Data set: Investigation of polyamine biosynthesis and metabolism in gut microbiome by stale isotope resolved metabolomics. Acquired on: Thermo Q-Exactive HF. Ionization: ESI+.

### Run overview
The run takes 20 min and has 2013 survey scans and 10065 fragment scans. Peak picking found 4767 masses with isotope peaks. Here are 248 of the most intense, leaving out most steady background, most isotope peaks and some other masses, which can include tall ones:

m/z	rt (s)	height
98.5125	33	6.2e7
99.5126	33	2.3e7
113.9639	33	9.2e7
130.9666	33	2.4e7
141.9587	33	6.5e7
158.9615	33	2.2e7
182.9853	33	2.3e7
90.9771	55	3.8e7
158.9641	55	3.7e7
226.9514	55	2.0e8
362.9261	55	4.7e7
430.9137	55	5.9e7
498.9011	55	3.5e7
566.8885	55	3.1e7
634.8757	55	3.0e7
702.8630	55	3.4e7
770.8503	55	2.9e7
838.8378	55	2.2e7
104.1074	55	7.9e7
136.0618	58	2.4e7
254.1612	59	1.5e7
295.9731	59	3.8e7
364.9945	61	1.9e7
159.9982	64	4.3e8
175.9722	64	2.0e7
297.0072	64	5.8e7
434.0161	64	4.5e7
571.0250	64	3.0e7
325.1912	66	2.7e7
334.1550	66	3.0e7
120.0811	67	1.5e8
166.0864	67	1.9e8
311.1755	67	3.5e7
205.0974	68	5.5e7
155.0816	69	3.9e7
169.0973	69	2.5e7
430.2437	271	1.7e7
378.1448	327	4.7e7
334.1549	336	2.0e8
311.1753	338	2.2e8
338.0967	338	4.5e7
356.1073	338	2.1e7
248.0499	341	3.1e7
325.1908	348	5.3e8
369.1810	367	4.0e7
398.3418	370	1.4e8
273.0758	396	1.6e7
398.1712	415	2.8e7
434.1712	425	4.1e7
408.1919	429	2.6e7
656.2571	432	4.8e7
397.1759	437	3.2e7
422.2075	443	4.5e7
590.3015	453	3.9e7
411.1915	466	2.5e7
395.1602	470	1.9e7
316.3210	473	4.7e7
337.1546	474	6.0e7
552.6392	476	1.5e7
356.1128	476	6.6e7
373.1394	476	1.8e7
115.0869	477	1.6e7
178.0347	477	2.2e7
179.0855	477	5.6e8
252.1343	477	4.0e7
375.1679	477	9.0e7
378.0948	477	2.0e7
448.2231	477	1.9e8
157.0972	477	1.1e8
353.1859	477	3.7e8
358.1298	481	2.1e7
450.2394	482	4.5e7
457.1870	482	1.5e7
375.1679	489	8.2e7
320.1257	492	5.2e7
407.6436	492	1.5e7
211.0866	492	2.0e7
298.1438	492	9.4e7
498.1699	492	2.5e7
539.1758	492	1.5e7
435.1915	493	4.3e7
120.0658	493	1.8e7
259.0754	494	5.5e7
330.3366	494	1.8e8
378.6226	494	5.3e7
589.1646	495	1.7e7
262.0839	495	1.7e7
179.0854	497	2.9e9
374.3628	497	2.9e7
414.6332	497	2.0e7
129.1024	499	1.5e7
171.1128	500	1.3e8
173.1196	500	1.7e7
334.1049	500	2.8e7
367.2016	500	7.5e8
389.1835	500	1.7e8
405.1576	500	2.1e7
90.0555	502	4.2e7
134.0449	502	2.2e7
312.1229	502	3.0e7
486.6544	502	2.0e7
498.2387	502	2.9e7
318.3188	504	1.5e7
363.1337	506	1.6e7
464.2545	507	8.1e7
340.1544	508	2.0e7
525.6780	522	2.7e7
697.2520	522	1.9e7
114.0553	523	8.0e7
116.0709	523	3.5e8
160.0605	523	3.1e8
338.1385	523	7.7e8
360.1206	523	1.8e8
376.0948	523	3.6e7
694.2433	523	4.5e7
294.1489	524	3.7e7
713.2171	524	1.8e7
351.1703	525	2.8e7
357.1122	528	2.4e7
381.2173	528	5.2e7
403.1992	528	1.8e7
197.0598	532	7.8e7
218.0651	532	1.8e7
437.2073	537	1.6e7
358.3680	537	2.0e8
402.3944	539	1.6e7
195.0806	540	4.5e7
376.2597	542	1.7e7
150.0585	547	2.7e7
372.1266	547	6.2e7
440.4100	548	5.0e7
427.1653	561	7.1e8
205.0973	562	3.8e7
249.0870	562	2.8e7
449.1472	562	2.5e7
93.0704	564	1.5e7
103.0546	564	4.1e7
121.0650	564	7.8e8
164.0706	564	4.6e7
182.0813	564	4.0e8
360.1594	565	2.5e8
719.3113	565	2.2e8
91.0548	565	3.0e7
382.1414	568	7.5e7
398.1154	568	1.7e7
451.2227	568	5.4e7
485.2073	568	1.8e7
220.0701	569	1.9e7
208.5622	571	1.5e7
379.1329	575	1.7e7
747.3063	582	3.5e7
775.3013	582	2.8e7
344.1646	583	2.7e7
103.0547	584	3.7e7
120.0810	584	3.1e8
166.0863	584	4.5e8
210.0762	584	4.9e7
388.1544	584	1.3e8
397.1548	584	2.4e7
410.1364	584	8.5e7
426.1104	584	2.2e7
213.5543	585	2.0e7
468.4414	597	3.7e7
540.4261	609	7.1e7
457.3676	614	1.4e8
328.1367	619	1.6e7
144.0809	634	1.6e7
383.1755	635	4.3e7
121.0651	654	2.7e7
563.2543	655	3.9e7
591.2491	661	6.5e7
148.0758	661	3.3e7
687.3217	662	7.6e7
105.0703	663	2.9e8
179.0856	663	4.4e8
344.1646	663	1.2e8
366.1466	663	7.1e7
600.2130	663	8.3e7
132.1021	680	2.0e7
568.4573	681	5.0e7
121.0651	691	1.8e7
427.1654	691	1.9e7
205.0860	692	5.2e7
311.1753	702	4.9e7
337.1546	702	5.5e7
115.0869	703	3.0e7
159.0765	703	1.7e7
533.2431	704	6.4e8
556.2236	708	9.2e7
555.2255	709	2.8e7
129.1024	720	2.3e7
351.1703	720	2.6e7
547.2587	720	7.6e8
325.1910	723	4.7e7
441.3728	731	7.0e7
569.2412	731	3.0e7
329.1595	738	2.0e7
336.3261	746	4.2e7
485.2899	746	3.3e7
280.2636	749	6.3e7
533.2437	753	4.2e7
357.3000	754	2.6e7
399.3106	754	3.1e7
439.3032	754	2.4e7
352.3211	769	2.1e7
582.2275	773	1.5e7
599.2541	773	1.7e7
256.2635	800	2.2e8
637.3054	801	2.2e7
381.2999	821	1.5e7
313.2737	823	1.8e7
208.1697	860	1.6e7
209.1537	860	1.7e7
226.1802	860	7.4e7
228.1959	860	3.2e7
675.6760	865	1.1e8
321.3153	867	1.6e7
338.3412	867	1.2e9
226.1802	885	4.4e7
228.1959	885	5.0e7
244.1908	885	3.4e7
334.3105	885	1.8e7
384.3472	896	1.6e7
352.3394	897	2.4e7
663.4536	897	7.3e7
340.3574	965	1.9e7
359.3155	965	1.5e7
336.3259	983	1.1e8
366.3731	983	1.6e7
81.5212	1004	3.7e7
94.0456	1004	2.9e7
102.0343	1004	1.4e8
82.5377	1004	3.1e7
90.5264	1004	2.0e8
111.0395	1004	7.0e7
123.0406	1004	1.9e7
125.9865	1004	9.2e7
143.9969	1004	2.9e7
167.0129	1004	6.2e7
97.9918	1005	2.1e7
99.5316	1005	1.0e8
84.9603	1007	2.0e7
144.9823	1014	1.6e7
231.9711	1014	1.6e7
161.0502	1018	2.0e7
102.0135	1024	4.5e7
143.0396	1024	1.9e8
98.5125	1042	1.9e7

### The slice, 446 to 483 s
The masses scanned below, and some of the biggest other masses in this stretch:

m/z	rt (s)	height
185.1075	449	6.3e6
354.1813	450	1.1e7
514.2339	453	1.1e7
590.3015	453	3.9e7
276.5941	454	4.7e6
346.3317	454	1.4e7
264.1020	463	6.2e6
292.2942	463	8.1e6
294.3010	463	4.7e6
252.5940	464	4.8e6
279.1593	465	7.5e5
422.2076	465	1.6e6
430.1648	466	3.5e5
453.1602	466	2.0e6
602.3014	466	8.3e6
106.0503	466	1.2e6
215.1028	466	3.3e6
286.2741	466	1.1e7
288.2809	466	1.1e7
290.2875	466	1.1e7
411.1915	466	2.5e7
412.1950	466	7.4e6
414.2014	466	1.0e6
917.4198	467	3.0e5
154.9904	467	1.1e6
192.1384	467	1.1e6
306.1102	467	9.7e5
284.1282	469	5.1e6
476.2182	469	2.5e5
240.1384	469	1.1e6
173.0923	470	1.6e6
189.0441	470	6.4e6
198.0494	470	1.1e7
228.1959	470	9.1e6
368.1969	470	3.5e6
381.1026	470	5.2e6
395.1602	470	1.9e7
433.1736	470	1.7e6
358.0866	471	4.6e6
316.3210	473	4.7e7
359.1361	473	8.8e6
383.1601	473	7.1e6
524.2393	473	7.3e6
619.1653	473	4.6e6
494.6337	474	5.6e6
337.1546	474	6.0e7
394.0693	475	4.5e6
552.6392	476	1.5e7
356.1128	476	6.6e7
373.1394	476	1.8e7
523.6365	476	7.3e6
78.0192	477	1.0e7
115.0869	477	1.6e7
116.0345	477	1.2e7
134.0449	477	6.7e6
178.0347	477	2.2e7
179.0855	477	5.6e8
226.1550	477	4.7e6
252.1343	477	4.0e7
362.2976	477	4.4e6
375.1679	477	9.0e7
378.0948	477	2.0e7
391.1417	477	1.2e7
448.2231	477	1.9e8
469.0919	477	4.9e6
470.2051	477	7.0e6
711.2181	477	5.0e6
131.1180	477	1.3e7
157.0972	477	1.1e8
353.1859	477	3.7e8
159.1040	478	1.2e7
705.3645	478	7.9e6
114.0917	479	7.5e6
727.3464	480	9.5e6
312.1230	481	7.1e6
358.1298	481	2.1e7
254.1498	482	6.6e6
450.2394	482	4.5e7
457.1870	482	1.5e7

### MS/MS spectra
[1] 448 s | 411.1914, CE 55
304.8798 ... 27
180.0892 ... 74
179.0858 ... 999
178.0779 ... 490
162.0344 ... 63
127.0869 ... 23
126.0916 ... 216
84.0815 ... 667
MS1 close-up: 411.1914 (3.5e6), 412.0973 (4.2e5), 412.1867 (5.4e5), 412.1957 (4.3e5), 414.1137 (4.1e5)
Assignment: Ion C23H27N2O5+, likely [M+H]+ of C23H26N2O5; structure open.
Ranked candidates for C23H26N2O5 [M+H]+:
  CC(=O)NCCCCC(NC(=O)OCC1c2ccccc2-c2ccccc21)C(=O)O, p=0.26
  CC(=O)NC(CCCCNC(=O)OCC1c2ccccc2-c2ccccc21)C(=O)O (in silico), p=0.09
  none of these, p=0.65
Annotated peaks:
  84.0815 = C5H10N+
  126.0916 = C7H12NO+
  178.0779 = C14H10+•
  179.0858 = C14H11+

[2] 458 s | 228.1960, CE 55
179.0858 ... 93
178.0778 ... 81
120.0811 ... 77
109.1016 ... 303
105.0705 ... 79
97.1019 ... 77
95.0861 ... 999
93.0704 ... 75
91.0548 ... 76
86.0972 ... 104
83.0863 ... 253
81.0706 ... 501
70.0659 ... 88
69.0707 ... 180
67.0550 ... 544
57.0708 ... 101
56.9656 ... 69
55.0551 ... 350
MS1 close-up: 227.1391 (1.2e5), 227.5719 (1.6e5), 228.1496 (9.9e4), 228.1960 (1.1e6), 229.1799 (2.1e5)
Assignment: Ion formula C13H26NO2+; adduct and structure open.
Ranked candidates for C13H25NO2 [M+H]+:
  13-aminotridec-8-enoic acid, NCCCCC=CCCCCCCC(=O)O, p=0.12
  12-oxotridecanamide, CC(=O)CCCCCCCCCCC(N)=O, p=0.12
  none of these, p=0.76
Annotated peaks:
  55.0551 = C4H7+
  57.0708 = C4H9+
  67.0550 = C5H7+
  69.0707 = C5H9+
  70.0659 = C4H8N+
  81.0706 = C6H9+
  83.0863 = C6H11+
  86.0972 = C5H12N+
  91.0548 = C7H7+
  93.0704 = C7H9+
  95.0861 = C7H11+
  97.1019 = C7H13+
  105.0705 = C8H9+
  109.1016 = C8H13+
  120.0811 = C8H10N+

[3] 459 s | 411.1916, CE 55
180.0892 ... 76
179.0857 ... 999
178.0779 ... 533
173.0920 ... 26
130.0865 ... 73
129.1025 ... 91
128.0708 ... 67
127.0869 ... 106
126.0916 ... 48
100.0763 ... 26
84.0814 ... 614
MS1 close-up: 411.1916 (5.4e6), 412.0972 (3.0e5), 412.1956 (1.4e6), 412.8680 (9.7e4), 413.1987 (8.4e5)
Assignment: Ion C23H27N2O5+, likely [M+H]+ of C23H26N2O5; structure open.
Ranked candidates for C23H26N2O5 [M+H]+:
  CC(=O)NCCCCC(NC(=O)OCC1c2ccccc2-c2ccccc21)C(=O)O, p=0.26
  CC(=O)NC(CCCCNC(=O)OCC1c2ccccc2-c2ccccc21)C(=O)O (in silico), p=0.09
  none of these, p=0.65
Annotated peaks:
  84.0814 = C5H10N+
  126.0916 = C7H12NO+
  127.0869 = C6H11N2O+
  128.0708 = C6H10NO2+
  129.1025 = C6H13N2O+
  130.0865 = C6H12NO2+
  178.0779 = C14H10+•
  179.0857 = C14H11+

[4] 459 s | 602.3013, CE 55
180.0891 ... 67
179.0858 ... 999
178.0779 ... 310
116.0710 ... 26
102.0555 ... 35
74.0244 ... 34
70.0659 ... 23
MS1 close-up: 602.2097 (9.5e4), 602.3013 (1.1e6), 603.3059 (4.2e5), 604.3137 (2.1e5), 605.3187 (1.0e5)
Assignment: No annotation.

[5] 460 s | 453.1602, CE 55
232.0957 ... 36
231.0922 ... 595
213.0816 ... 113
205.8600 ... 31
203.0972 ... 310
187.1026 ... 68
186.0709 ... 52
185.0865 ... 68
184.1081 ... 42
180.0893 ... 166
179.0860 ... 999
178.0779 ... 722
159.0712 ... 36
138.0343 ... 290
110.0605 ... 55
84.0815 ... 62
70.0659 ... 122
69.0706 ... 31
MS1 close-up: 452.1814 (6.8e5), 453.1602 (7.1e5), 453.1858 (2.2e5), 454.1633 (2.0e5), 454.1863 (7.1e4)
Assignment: By mass alone: 110.0605 C6H8NO+, 84.0815 C5H10N+, 70.0659 C4H8N+.

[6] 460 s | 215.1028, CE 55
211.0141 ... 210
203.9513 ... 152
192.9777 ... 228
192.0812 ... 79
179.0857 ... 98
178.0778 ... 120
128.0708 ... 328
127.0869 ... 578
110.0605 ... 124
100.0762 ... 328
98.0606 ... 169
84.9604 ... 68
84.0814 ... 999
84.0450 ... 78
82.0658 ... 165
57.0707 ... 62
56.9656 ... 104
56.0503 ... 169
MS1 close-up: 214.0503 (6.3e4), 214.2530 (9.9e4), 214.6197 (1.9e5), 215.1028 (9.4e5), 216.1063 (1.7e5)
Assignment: Ion formula C9H15N2O4+; adduct and structure open. Likely class: Carboxylic acids and derivatives.
Annotated peaks:
  56.0503 = C3H6N+
  57.0707 = C4H9+
  82.0658 = C5H8N+
  84.0450 = C4H6NO+
  84.0814 = C5H10N+
  98.0606 = C5H8NO+
  100.0762 = C5H10NO+
  110.0605 = C6H8NO+
  127.0869 = C6H11N2O+ (loss of C3H4O3)
  128.0708 = C6H10NO2+ (loss of C3H5NO2)

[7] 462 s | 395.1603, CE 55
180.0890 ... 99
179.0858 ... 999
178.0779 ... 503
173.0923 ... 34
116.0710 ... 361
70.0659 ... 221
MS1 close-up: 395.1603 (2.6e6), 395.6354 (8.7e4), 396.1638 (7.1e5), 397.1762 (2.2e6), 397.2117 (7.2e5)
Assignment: [M+H]+ of C22H22N2O5; a weak lead is O=C(NCC(=O)N1CCCC1C(=O)O)OCC1c2ccccc2-c2ccccc21 or something close to it. Likely class: Fluorenes.
Annotated peaks:
  70.0659 = C4H8N+
  116.0710 = C5H10NO2+
  178.0779 = C14H10+•
  179.0858 = C14H11+

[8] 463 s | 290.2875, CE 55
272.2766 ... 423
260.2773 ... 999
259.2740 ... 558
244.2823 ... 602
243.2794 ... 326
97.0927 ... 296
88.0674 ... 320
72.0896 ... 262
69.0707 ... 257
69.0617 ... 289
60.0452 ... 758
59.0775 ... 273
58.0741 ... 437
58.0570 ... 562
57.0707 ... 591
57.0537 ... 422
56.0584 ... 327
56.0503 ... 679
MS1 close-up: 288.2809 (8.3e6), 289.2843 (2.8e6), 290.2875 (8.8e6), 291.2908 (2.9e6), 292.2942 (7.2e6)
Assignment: Mass differences fit CH2O to 260.2773, CH2O2 to 244.2823. By mass alone: 69.0707 C5H9+.

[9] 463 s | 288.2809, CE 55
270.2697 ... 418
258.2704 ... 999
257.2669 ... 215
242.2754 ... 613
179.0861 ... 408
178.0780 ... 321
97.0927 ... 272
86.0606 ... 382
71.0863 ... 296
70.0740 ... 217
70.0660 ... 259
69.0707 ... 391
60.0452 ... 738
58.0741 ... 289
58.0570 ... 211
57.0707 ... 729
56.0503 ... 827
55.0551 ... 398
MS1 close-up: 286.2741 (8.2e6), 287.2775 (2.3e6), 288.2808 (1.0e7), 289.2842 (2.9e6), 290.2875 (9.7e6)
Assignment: Best ion formula, uncertain: C17H36NO2+. The selected precursor is its M+2 isotope peak.

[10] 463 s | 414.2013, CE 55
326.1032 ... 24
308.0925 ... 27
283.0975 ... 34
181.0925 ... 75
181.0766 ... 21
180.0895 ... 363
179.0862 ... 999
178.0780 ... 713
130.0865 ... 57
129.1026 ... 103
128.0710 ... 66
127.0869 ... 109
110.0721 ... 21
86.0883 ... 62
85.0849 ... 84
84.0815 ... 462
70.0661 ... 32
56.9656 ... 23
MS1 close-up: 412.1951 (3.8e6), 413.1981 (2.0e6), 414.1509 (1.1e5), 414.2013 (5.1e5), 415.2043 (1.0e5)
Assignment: Ion formula C22H28N3O5+; adduct and structure open. This ion alone may not settle the call.
Annotated peaks:
  84.0815 = C5H10N+
  127.0869 = C6H11N2O+
  128.0710 = C6H10NO2+
  129.1026 = C6H13N2O+
  130.0865 = C6H12NO2+
  178.0780 = C14H10+•
  179.0862 = C14H11+

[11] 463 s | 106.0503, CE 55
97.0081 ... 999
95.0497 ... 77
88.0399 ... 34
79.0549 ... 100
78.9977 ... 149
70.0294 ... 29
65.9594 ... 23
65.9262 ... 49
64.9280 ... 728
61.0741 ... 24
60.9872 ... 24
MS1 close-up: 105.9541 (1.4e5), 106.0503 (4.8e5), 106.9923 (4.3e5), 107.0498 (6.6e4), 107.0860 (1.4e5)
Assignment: Ion formula C3H8NO3+; adduct and structure open. Some main peaks are unassigned, so the spectrum may be mixed.

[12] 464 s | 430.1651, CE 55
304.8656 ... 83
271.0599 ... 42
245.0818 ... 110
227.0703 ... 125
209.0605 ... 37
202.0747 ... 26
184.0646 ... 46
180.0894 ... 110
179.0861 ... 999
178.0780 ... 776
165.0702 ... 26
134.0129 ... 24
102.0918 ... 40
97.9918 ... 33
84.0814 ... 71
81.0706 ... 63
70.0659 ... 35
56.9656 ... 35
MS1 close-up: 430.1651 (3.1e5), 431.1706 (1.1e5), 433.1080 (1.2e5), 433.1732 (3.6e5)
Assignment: Best ion formula, uncertain: C26H24NO5+.
Annotated peaks:
  81.0706 = C6H9+
  84.0814 = C5H10N+
  102.0918 = C5H12NO+
  178.0780 = C14H10+•
  179.0861 = C14H11+
  227.0703 = C14H11O3+
  245.0818 = C14H13O4+

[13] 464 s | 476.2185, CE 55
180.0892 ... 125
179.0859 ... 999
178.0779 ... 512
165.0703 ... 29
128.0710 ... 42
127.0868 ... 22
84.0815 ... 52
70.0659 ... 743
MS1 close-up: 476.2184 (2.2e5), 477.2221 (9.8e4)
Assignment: Best ion formula, uncertain: C27H30N3O5+.
Annotated peaks:
  70.0659 = C4H8N+
  84.0815 = C5H10N+
  128.0710 = C6H10NO2+
  178.0779 = C14H10+•
  179.0859 = C14H11+

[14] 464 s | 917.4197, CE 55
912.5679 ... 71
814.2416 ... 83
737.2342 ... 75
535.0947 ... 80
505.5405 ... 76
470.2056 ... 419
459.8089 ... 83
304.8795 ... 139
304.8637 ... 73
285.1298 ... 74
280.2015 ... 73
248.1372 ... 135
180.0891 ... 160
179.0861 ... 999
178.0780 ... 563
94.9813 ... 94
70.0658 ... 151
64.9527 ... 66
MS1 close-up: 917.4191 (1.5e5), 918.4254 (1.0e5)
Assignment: Best ion formula, uncertain: C52H58N6NaO8+. This ion alone may not settle the call.
Annotated peaks:
  70.0658 = C4H8N+
  178.0780 = C14H10+•
  179.0861 = C14H11+
  737.2342 = C39H34N6NaO8+

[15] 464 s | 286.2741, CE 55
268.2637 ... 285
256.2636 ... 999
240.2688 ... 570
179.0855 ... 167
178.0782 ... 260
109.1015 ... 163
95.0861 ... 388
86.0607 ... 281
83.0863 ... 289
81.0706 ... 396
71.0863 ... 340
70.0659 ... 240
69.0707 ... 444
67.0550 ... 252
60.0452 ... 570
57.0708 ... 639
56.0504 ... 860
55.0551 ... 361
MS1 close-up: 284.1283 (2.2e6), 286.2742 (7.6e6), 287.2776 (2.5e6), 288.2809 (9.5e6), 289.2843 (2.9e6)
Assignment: Ion formula C17H36NO2+; adduct and structure open.
Annotated peaks:
  55.0551 = C4H7+
  56.0504 = C3H6N+
  57.0708 = C4H9+
  60.0452 = C2H6NO+
  67.0550 = C5H7+
  69.0707 = C5H9+
  70.0659 = C4H8N+
  71.0863 = C5H11+
  81.0706 = C6H9+
  83.0863 = C6H11+
  86.0607 = C4H8NO+
  95.0861 = C7H11+
  109.1015 = C8H13+
  240.2688 = C16H34N+ (loss of CH2O2)
  256.2636 = C16H34NO+ (loss of CH2O)
  268.2637 = C17H34NO+ (loss of H2O)

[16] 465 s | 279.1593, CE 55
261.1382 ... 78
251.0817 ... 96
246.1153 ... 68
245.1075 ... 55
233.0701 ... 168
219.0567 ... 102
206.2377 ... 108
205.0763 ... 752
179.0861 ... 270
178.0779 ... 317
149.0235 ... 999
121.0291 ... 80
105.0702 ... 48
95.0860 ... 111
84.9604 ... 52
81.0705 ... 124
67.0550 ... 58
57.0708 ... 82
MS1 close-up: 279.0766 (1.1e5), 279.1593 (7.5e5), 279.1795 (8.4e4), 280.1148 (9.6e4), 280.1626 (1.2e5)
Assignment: Ion formula C16H23O4+; adduct and structure open.
Ranked candidates for C16H22O4 [M+H]+:
  Dibutyl phthalate, CCCCOC(=O)c1ccccc1C(=O)OCCCC, p=0.26
  Diisobutyl phthalate, CC(C)COC(=O)c1ccccc1C(=O)OCC(C)C, p=0.10
  2-Methyl butyl propyl phthalate, CCCOC(=O)c1ccccc1C(=O)OCC(C)CC, p=0.07
  Octyl hydrogen phthalate, CCCCCCCCOC(=O)c1ccccc1C(=O)O, p=0.06
  none of these, p=0.51
Annotated peaks:
  57.0708 = C4H9+
  67.0550 = C5H7+
  81.0705 = C6H9+
  95.0860 = C7H11+
  105.0702 = C8H9+
  121.0291 = C7H5O2+
  149.0235 = C8H5O3+
  178.0779 = C14H10+•
  179.0861 = C14H11+

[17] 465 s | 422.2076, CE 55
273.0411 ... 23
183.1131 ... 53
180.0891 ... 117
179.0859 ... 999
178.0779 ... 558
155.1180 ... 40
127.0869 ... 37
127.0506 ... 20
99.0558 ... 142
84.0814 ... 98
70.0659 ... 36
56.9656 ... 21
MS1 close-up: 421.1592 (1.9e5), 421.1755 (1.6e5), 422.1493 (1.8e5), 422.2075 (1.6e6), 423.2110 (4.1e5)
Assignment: Best ion formula, uncertain: C24H28N3O4+. This ion alone may not settle the call.
Annotated peaks:
  84.0814 = C5H10N+
  99.0558 = C4H7N2O+
  155.1180 = C8H15N2O+
  178.0779 = C14H10+•
  179.0859 = C14H11+
  183.1131 = C9H15N2O2+

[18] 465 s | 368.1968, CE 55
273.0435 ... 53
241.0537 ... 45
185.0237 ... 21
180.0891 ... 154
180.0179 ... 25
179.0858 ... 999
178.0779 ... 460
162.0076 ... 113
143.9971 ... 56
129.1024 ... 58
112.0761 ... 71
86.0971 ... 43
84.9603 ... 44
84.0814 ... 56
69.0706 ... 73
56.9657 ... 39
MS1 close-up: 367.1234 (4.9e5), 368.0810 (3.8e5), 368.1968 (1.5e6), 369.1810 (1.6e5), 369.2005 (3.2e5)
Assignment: Best ion formula, uncertain: C21H26N3O3+.
Annotated peaks:
  69.0706 = C5H9+
  84.0814 = C5H10N+
  86.0971 = C5H12N+
  112.0761 = C6H10NO+
  129.1024 = C6H13N2O+
  178.0779 = C14H10+•
  179.0858 = C14H11+

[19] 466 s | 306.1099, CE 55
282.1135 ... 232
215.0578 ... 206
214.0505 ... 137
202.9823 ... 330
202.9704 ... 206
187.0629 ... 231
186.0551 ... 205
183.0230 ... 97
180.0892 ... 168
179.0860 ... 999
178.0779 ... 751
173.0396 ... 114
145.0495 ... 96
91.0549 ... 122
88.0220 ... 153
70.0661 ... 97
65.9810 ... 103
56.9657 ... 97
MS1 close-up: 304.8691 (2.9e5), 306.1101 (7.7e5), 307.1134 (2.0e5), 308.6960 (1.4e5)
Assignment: Ion formula C17H17NNaO3+; adduct and structure open. This ion alone may not settle the call.
Annotated peaks:
  70.0661 = C4H8N+
  91.0549 = C7H7+
  178.0779 = C14H10+•
  179.0860 = C14H11+
  186.0551 = C11H8NO2+
  187.0629 = C11H9NO2+•
  214.0505 = C12H8NO3+ (loss of C5H9Na)
  215.0578 = C12H9NO3+•
  282.1135 = C17H16NO3+ (loss of HNa)

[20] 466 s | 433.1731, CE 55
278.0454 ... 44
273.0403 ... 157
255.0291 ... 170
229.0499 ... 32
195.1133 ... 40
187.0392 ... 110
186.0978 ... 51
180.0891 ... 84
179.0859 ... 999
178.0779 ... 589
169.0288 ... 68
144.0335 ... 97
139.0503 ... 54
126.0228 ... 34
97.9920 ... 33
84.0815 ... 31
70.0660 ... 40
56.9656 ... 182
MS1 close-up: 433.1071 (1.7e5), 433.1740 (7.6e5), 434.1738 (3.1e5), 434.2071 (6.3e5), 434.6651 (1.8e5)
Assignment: This mass peaks at the same time as that of scan 1, and the two masses fit one molecule, C23H26N2O5, as [M+H]+ there and [M+Na]+ here. The ion is then C23H26N2NaO5+.
Annotated peaks:
  70.0660 = C4H8N+
  139.0503 = C6H7N2O2+
  178.0779 = C14H10+•
  179.0859 = C14H11+
  187.0392 = C11H7O3+
  195.1133 = C10H15N2O2+
  273.0403 = C15H8NNaO3+•

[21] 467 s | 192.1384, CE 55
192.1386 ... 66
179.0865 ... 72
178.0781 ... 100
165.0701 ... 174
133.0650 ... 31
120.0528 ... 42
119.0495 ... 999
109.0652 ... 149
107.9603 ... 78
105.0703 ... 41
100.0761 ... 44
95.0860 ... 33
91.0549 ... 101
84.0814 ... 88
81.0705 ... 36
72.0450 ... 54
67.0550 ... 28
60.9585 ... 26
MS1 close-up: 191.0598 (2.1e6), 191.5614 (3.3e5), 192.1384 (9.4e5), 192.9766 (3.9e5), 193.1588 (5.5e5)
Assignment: Ion formula C12H18NO+; adduct and structure open.
Annotated peaks:
  72.0450 = C3H6NO+
  84.0814 = C5H10N+
  91.0549 = C7H7+
  100.0761 = C5H10NO+ (loss of C7H8)
  105.0703 = C8H9+ (loss of C4H9NO)
  109.0652 = C7H9O+ (loss of C5H9N)
  119.0495 = C8H7O+ (loss of C4H11N)
  192.1386 = C12H18NO+ precursor

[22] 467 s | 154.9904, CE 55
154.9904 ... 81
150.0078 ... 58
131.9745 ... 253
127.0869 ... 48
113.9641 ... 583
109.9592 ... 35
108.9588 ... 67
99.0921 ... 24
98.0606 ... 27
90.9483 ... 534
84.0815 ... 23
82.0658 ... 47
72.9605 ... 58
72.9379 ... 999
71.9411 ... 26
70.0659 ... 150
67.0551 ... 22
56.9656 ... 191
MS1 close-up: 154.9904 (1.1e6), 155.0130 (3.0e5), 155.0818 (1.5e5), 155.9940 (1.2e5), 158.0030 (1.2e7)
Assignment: Likely inorganic or metal-containing ion.

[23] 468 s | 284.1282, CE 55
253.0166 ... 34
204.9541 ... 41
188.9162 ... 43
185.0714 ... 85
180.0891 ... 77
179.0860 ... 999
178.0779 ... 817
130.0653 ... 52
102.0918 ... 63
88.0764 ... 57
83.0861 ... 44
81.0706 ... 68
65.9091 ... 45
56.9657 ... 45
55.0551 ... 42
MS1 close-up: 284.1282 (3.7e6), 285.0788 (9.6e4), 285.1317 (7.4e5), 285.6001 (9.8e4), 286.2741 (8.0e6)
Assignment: Ion formula C17H18NO3+; adduct and structure open.
Annotated peaks:
  55.0551 = C4H7+
  81.0706 = C6H9+
  83.0861 = C6H11+
  178.0779 = C14H10+•
  179.0860 = C14H11+

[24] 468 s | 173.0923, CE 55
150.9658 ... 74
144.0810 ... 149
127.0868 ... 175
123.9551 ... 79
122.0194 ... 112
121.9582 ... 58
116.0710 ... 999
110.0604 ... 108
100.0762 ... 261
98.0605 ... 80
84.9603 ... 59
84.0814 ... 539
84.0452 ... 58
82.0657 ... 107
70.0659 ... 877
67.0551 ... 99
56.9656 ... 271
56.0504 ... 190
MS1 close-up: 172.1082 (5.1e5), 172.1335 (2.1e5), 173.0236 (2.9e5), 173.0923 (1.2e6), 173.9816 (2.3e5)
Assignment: Ion C7H13N2O3+, likely [M+H]+ of C7H12N2O3; structure open.
Ranked candidates for C7H12N2O3 [M+H]+:
  Glycyl-L-proline, NCC(=O)N1CCCC1C(=O)O, p=0.12
  2-oxo-1,3-diazocane-4-carboxylic acid, O=C1NCCCCC(C(=O)O)N1, p=0.03
  none of these, p=0.85
Annotated peaks:
  56.0504 = C3H6N+
  67.0551 = C5H7+
  70.0659 = C4H8N+
  82.0657 = C5H8N+ (loss of C2H5NO3)
  84.0452 = C4H6NO+ (loss of C3H7NO2)
  84.0814 = C5H10N+ (loss of C2H3NO3)
  98.0605 = C5H8NO+ (loss of C2H5NO2)
  100.0762 = C5H10NO+ (loss of C2H3NO2)
  110.0604 = C6H8NO+ (loss of CH5NO2)
  116.0710 = C5H10NO2+ (loss of C2H3NO)
  127.0868 = C6H11N2O+ (loss of CH2O2)

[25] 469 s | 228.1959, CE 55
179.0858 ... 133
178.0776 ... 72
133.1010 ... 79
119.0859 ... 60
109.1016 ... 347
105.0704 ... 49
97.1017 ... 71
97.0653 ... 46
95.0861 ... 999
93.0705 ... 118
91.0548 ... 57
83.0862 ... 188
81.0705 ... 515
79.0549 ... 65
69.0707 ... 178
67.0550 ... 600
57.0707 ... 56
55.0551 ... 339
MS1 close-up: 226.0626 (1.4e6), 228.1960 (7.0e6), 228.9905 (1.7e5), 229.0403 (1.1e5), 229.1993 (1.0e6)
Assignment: Ion formula C13H26NO2+; adduct and structure open.
Annotated peaks:
  55.0551 = C4H7+
  57.0707 = C4H9+
  67.0550 = C5H7+
  69.0707 = C5H9+
  79.0549 = C6H7+
  81.0705 = C6H9+
  83.0862 = C6H11+
  91.0548 = C7H7+
  93.0705 = C7H9+
  95.0861 = C7H11+
  97.0653 = C6H9O+
  97.1017 = C7H13+
  105.0704 = C8H9+
  109.1016 = C8H13+
  119.0859 = C9H11+
  133.1010 = C10H13+

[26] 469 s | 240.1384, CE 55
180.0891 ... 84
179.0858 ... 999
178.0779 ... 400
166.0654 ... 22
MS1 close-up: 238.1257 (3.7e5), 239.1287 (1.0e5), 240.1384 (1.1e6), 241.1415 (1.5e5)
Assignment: Best ion formula, uncertain: C16H18NO+.
Ranked candidates for C16H14O [M+NH4]+:
  9-(ethenoxymethyl)-9H-fluorene, C=COCC1c2ccccc2-c2ccccc21, p=0.38
  none of these, p=0.62
Annotated peaks:
  178.0779 = C14H10+•
  179.0858 = C14H11+ (loss of C2H7NO)

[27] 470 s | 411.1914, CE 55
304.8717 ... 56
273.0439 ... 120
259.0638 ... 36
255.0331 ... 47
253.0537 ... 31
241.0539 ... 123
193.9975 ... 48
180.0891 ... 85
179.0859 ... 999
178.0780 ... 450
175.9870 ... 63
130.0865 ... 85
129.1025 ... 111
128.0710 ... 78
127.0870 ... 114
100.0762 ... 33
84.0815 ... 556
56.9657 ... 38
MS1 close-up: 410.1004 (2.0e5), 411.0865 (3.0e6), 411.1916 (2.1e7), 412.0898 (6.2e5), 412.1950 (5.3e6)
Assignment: Ion C23H27N2O5+, likely [M+H]+ of C23H26N2O5; structure open.
Ranked candidates for C23H26N2O5 [M+H]+:
  CC(=O)NCCCCC(NC(=O)OCC1c2ccccc2-c2ccccc21)C(=O)O, p=0.26
  CC(=O)NC(CCCCNC(=O)OCC1c2ccccc2-c2ccccc21)C(=O)O (in silico), p=0.09
  none of these, p=0.65
Annotated peaks:
  84.0815 = C5H10N+
  127.0870 = C6H11N2O+
  128.0710 = C6H10NO2+
  129.1025 = C6H13N2O+
  130.0865 = C6H12NO2+
  178.0780 = C14H10+•
  179.0859 = C14H11+

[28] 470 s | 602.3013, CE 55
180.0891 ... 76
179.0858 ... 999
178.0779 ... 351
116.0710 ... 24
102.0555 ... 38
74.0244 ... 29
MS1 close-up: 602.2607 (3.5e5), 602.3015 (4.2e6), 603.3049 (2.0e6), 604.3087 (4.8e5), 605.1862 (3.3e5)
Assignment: Not annotated.

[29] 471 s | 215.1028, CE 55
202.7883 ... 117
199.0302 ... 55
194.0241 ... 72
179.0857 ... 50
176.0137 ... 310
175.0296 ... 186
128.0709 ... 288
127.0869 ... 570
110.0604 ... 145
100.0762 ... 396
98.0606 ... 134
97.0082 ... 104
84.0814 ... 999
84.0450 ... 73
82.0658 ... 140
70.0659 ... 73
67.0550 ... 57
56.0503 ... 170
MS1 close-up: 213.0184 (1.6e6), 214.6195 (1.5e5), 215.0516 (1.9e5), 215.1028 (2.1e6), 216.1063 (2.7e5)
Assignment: Ion formula C9H15N2O4+; adduct and structure open.
Annotated peaks:
  56.0503 = C3H6N+
  67.0550 = C5H7+
  70.0659 = C4H8N+
  82.0658 = C5H8N+
  84.0450 = C4H6NO+
  84.0814 = C5H10N+
  98.0606 = C5H8NO+
  100.0762 = C5H10NO+
  110.0604 = C6H8NO+
  127.0869 = C6H11N2O+ (loss of C3H4O3)
  128.0709 = C6H10NO2+ (loss of C3H5NO2)

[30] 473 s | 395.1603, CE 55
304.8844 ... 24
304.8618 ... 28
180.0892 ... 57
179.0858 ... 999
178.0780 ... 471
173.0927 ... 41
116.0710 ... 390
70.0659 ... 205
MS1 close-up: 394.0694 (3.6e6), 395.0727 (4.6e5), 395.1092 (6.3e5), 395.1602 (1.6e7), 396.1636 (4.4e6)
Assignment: [M+H]+ of C22H22N2O5; a weak lead is O=C(NCC(=O)N1CCCC1C(=O)O)OCC1c2ccccc2-c2ccccc21 or something close to it.
Annotated peaks:
  70.0659 = C4H8N+
  116.0710 = C5H10NO2+
  173.0927 = C7H13N2O3+
  178.0780 = C14H10+•
  179.0858 = C14H11+

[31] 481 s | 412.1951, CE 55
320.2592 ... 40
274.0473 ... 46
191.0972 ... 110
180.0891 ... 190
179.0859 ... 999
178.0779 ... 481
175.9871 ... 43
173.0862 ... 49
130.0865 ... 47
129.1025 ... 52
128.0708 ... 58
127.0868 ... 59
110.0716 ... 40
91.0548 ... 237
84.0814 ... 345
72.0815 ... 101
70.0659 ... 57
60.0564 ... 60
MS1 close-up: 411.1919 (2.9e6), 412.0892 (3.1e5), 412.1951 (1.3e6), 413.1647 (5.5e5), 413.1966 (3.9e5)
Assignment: Ion C23H27N2O5+, likely [M+H]+ of C23H26N2O5; structure open. Likely class: Fluorenes. The selected precursor is its M+1 isotope peak.

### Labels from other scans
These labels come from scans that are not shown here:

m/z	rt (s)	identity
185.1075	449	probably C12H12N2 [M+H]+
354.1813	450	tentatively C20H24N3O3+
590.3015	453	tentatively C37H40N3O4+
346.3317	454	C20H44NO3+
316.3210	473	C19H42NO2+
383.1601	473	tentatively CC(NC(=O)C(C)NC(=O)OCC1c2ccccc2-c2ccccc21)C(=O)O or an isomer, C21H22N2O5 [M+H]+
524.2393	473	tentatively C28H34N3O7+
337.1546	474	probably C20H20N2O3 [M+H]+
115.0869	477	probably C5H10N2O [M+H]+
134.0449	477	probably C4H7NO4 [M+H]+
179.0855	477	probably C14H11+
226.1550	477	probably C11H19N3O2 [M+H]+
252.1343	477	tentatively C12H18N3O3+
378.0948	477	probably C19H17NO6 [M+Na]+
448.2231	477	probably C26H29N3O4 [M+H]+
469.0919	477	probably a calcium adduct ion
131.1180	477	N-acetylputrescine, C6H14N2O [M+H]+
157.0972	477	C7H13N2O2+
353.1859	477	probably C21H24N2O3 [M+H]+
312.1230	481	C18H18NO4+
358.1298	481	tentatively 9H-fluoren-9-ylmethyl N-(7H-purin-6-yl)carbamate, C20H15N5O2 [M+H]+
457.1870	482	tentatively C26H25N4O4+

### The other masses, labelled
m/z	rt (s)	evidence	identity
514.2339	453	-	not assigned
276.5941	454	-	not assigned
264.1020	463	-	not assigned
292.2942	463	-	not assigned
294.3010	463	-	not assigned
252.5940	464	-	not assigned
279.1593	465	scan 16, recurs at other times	C16H23O4+ (perhaps background, or a peak's tail)
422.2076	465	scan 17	tentatively C24H28N3O4+
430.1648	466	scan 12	tentatively C26H24NO5+
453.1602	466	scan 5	not assigned
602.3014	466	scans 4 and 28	not assigned
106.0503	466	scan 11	probably C3H8NO3+ (the spectrum may be mixed)
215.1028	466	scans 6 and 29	C9H15N2O4+
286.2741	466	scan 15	C17H36NO2+
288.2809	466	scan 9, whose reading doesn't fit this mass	not assigned
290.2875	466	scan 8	not assigned
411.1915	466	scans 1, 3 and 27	probably C23H26N2O5 [M+H]+
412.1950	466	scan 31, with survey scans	probably an isotope peak of 411.1915
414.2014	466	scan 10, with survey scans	probably an isotope peak of 413.1981, and not the ion that its scan alone suggests
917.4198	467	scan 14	tentatively C52H58N6NaO8+
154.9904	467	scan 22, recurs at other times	probably an inorganic or metal-containing ion (perhaps background, or a peak's tail)
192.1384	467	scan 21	C12H18NO+
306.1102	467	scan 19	probably C17H17NNaO3+
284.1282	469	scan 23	C17H18NO3+
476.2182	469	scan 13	tentatively C27H30N3O5+
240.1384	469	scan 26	tentatively C16H18NO+
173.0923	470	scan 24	probably C7H12N2O3 [M+H]+
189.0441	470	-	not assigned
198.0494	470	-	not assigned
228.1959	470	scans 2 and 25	C13H26NO2+
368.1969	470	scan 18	tentatively C21H26N3O3+
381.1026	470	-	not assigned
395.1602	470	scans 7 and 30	tentatively O=C(NCC(=O)N1CCCC1C(=O)O)OCC1c2ccccc2-c2ccccc21 or an isomer, C22H22N2O5 [M+H]+
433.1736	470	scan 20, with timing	probably [M+Na]+ of the molecule that gives 411.1915 (C23H26N2O5)
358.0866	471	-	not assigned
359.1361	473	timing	probably [M+Na]+ of the molecule that gives 337.1546 (C20H20N2O3)
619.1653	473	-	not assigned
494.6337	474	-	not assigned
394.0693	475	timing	probably [M+K]+ of the molecule that gives 378.0948 (C19H17NO6)
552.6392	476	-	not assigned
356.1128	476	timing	probably [M+H]+ of the molecule that gives 378.0948 (C19H17NO6)
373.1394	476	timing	probably [M+NH4]+ of the molecule that gives 378.0948 (C19H17NO6)
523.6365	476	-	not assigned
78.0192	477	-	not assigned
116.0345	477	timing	probably [M+H-H2O]+ of the molecule that gives 134.0449 (C4H7NO4)
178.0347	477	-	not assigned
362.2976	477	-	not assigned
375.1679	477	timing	probably [M+Na]+ of the molecule that gives 353.1859 (C21H24N2O3)
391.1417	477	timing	probably [M+K]+ of the molecule that gives 353.1859 (C21H24N2O3)
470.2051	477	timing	probably [M+Na]+ of the molecule that gives 448.2231 (C26H29N3O4)
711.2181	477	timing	probably [2M+H]+ of the molecule that gives 378.0948 (C19H17NO6)
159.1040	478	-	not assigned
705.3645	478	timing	probably [2M+H]+ of the molecule that gives 353.1859 (C21H24N2O3)
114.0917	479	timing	probably [M+H-NH3]+ of the molecule that gives 131.1180 (N-acetylputrescine)
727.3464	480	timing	probably [2M+Na]+ of the molecule that gives 353.1859 (C21H24N2O3)
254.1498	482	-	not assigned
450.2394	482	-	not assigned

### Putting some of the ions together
- At 466 s, 2 masses probably come from one molecule, C23H26N2O5: 411.1915 [M+H]+ and 433.1736 [M+Na]+.
- At 474 s, 2 masses probably come from one molecule, C20H20N2O3: 337.1546 [M+H]+ and 359.1361 [M+Na]+.
- At 477 s, 2 masses probably come from one molecule, C26H29N3O4: 448.2231 [M+H]+ and 470.2051 [M+Na]+.
- At 477 s, 5 masses probably come from one molecule, C19H17NO6: 378.0948 [M+Na]+, 356.1128 [M+H]+, 373.1394 [M+NH4]+, 394.0693 [M+K]+ and 711.2181 [2M+H]+.
- At 477 s, 2 masses probably come from one molecule, C4H7NO4: 134.0449 [M+H]+ and 116.0345 [M+H-H2O]+.
- At 477 s, 2 masses probably come from one molecule, N-acetylputrescine (C6H14N2O): 131.1180 [M+H]+ and 114.0917 [M+H-NH3]+.
- At 477 s, 5 masses probably come from one molecule, C21H24N2O3: 353.1859 [M+H]+, 375.1679 [M+Na]+, 391.1417 [M+K]+, 705.3645 [2M+H]+ and 727.3464 [2M+Na]+.